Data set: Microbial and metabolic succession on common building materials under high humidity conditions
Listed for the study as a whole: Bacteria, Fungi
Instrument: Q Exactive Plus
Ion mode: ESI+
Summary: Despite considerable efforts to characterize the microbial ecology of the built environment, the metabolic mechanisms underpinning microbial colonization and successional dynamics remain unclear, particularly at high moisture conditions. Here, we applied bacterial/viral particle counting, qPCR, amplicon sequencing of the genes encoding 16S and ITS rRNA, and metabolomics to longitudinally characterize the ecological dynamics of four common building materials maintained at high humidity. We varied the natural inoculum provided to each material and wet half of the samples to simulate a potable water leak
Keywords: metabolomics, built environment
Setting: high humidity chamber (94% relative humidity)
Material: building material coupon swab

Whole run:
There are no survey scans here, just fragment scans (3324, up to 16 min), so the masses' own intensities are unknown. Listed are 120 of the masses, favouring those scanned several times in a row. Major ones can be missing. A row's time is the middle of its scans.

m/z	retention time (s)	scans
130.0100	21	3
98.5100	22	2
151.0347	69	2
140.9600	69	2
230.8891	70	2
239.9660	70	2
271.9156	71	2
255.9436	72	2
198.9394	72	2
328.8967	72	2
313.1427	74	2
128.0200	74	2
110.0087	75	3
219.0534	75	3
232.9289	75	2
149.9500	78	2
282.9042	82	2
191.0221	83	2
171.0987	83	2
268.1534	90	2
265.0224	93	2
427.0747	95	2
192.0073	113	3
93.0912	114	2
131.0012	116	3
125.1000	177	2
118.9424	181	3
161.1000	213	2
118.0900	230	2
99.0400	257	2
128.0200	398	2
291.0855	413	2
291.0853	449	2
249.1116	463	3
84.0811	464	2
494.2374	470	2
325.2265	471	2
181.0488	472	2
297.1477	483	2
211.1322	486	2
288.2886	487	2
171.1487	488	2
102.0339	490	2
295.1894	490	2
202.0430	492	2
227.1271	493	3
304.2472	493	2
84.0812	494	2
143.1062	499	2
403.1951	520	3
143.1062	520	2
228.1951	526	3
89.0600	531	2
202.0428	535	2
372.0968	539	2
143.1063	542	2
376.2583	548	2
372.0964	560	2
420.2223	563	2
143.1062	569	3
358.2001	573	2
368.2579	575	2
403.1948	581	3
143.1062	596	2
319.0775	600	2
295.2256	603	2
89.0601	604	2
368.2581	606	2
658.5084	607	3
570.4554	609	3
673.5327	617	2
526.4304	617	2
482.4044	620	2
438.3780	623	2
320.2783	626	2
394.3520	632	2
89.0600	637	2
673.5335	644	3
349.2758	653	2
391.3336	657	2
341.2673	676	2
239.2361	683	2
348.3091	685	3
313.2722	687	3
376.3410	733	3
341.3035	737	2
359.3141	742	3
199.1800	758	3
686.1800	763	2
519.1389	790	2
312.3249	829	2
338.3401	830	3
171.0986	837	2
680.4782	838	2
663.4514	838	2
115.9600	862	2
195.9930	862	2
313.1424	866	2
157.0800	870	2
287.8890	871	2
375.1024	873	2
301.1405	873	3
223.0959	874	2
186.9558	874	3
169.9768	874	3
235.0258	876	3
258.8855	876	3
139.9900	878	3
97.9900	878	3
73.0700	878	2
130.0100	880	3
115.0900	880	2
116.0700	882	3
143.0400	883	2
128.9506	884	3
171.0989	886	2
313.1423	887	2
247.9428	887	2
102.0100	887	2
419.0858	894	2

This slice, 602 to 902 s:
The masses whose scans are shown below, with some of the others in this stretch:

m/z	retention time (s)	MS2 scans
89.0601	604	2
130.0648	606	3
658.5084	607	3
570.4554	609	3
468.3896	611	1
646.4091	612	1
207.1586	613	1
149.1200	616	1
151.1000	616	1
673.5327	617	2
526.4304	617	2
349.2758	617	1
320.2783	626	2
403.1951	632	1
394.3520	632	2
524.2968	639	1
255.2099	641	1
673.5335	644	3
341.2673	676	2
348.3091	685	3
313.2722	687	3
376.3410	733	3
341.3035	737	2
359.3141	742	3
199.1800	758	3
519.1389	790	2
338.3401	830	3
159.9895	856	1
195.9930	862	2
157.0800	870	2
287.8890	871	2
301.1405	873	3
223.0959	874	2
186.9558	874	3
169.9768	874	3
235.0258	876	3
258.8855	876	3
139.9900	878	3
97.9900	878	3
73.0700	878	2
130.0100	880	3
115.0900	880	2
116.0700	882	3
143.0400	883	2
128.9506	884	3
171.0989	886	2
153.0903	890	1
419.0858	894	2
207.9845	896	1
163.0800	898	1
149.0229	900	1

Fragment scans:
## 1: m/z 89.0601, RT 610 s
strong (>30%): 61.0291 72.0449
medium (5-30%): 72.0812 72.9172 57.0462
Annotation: Tentatively Ethyl acetate, CCOC(C)=O (C4H8O2, [M+H]+). A better scan would help confirm this.
Chance of each structure for C4H8O2 [M+H]+: 0.67 Ethyl acetate, CCOC(C)=O; 0.33 other
Peak assignments: m/z 61.0291 C2H5O2+ (loss of C2H4)

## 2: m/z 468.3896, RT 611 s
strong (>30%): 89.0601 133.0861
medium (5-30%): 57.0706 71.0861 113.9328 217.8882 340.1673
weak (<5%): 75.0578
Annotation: Tentatively Hexaethylene glycol monododecyl ether, CCCCCCCCCCCCOCCOCCOCCOCCOCCOCCO or a related isomer (C24H50O7, [M+NH4]+).
Peak assignments: m/z 57.0706 C4H9+; m/z 71.0861 C5H11+

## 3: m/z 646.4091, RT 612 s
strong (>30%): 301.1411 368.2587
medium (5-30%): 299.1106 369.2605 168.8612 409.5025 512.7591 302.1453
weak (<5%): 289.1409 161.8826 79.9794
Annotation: Tentatively CC(C)c1ccc2c(c1)C(=O)CC1C(C)(C(=O)O)CCCC21C (C20H26O3, [2M+NH4]+). Another ion of the same compound would help confirm this.
Peak assignments: m/z 289.1409 C17H21O4+; m/z 301.1411 C18H21O4+; m/z 368.2587 C24H34NO2+

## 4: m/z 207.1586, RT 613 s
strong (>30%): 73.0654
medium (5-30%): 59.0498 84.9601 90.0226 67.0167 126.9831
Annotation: Likely formula C10H22O4 ([M+H]+, ion C10H23O4+). Likely class: Organooxygen compounds. A better scan would help confirm this.
Chance of each structure for C10H22O4 [M+H]+: 0.39 COCC(C)OCC(C)OCC(C)O; 0.04 2-[2-(2-methoxypropoxy)propoxy]propan-1-ol, COC(C)COC(C)COC(C)CO; 0.57 other
Peak assignments: m/z 59.0498 C3H7O+ (loss of C7H16O3); m/z 67.0167 C4H3O+; m/z 73.0654 C4H9O+ (loss of C6H14O3)

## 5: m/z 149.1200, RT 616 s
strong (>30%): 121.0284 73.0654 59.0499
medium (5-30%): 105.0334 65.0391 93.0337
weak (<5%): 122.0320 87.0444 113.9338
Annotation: No annotation.

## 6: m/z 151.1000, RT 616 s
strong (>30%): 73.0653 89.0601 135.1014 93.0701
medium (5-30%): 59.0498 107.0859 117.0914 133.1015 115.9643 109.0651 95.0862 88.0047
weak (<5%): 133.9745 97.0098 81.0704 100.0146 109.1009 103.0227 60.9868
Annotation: Fragments with one fitting formula: 107.0859 C8H11+, 95.0862 C7H11+, 93.0701 C7H9+.

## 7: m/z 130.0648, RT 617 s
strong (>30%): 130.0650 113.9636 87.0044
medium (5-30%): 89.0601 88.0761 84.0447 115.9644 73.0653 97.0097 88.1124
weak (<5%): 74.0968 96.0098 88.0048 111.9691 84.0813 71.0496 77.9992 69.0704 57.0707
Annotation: Best ion formula, uncertain: C9H8N+. This spectrum alone may not be enough to confirm it.

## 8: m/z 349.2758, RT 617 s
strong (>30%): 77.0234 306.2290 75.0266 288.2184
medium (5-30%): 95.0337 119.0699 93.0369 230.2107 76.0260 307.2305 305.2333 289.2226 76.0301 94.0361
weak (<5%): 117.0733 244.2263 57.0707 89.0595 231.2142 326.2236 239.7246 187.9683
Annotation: Fragments with one fitting formula: 119.0699 C5H11O3+, 77.0234 C2H5O3+.

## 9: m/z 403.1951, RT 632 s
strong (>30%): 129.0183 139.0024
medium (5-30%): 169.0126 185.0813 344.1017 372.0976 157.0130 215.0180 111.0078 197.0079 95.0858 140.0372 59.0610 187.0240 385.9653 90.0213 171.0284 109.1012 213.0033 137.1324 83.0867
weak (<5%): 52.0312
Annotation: Tentative formulas, best first: C19H31O9+ 0.23. Fragments with one fitting formula: 137.1324 C10H17+, 111.0078 C5H3O3+, 109.1012 C8H13+, 95.0858 C7H11+, 83.0867 C6H11+, 59.0610 C2H7N2+.

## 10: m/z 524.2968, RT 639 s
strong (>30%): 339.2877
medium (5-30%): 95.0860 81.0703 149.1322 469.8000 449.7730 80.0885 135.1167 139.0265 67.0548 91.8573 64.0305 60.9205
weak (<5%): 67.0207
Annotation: Best ion formula, uncertain: C24H47NO9P+.
Peak assignments: m/z 67.0548 C5H7+; m/z 81.0703 C6H9+; m/z 95.0860 C7H11+; m/z 135.1167 C10H15+; m/z 149.1322 C11H17+; m/z 339.2877 C21H39O3+ (loss of C3H8NO6P)

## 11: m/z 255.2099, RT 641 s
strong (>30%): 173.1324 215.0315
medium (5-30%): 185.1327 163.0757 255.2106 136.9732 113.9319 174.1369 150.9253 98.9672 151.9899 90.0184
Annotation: Ion formula C19H27+; adduct and structure open. A better scan would help confirm this.
Peak assignments: m/z 173.1324 C13H17+ (loss of C6H10); m/z 185.1327 C14H17+ (loss of C5H10); m/z 255.2106 C19H27+ (precursor)

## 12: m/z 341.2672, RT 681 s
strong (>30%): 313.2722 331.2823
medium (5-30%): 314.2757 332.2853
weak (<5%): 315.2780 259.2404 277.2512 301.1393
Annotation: Likely formula C20H36O4 ([M+H]+, ion C20H37O4+).
Peak assignments: m/z 313.2722 C19H37O3+ (loss of CO)

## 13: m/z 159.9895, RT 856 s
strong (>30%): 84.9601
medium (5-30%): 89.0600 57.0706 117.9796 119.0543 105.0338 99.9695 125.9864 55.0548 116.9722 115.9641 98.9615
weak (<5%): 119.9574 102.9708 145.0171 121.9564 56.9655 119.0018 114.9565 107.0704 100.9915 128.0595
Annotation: Mass differences fit C2H2O to 117.9796, C2H4O2 to 99.9695.

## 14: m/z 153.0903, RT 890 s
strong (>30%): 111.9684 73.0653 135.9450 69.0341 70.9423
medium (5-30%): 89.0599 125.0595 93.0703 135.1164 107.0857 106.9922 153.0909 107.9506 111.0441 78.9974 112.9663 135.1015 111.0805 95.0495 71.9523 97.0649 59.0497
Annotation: Ion formula C9H13O2+; adduct and structure open. Some main peaks are unassigned, so the spectrum may be mixed.

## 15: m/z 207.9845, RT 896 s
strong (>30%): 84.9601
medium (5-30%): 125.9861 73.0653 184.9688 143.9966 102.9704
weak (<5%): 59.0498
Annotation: Likely inorganic or metal-containing ion.

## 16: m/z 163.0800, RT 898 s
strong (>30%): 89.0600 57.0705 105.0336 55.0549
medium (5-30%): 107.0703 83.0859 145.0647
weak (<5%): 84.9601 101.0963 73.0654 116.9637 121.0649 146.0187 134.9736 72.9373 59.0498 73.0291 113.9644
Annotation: Fragments with one fitting formula: 89.0600 C4H9O2+, 83.0859 C6H11+, 57.0705 C4H9+, 55.0549 C4H7+. Possible markers: 89.0600 (polyethylene glycol unit).

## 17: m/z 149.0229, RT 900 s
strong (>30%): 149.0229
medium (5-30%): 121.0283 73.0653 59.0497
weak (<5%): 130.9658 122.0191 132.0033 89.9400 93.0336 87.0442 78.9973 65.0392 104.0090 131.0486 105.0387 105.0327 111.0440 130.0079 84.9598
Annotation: Ion formula C8H5O3+; adduct and structure open. A better scan would help confirm this.

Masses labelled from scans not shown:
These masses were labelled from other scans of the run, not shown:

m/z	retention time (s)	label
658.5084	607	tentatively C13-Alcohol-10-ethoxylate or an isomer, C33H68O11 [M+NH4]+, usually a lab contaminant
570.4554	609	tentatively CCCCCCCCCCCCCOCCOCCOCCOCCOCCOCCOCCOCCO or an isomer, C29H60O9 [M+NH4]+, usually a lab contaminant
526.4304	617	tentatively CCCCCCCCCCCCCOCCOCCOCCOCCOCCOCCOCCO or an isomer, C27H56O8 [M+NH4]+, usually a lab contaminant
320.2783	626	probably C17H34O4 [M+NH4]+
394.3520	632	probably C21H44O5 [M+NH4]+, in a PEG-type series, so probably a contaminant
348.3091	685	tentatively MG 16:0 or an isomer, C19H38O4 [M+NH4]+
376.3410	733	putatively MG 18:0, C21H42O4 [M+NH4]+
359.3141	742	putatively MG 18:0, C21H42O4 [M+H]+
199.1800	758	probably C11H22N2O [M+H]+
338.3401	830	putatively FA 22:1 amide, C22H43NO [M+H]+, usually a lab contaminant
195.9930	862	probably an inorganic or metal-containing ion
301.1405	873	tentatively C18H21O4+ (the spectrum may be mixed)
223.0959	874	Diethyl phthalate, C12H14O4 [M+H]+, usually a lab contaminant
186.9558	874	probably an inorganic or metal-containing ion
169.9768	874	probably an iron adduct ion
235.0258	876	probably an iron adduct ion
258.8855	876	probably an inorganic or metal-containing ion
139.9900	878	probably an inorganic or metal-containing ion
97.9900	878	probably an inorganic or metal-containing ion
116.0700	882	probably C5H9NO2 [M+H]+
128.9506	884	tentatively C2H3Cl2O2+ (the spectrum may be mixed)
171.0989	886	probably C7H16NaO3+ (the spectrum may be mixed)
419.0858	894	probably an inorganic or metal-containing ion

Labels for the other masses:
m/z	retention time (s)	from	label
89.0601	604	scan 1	tentatively Ethyl acetate, C4H8O2 [M+H]+, usually a lab contaminant
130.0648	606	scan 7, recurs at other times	tentatively C9H8N+ (perhaps background, or a peak's tail)
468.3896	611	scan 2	tentatively Hexaethylene glycol monododecyl ether or an isomer, C24H50O7 [M+NH4]+, usually a lab contaminant
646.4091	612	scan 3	tentatively CC(C)c1ccc2c(c1)C(=O)CC1C(C)(C(=O)O)CCCC21C, C20H26O3 [2M+NH4]+
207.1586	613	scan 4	probably C10H22O4 [M+H]+
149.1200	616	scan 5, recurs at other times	unknown (perhaps background, or a peak's tail)
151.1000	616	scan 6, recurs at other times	unknown (perhaps background, or a peak's tail)
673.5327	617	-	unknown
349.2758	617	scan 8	unknown
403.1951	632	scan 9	unknown
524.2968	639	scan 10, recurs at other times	tentatively C24H47NO9P+ (perhaps background, or a peak's tail)
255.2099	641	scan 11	probably C19H27+
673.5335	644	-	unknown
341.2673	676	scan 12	probably C20H36O4 [M+H]+
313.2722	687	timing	probably [M+H-H2O]+ of the molecule that gives 348.3091 (tentatively MG 16:0 or an isomer)
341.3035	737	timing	probably [M+H-H2O]+ of the molecule that gives 376.3410 (putatively MG 18:0)
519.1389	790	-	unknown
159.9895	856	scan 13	unknown
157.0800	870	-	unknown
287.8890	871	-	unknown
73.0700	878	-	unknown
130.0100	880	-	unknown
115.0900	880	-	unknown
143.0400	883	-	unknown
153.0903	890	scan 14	probably C9H13O2+ (the spectrum may be mixed)
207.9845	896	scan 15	probably an inorganic or metal-containing ion
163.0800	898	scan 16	unknown
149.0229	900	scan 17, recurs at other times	probably C8H5O3+ (perhaps background, or a peak's tail)

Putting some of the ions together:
- At 685 s, 2 masses probably come from one molecule, tentatively MG 16:0 or an isomer (C19H38O4): 348.3091 [M+NH4]+ and 313.2722 [M+H-H2O]+.
- At 733 s, 2 masses probably come from one molecule, putatively MG 18:0 (C21H42O4): 376.3410 [M+NH4]+ and 341.3035 [M+H-H2O]+.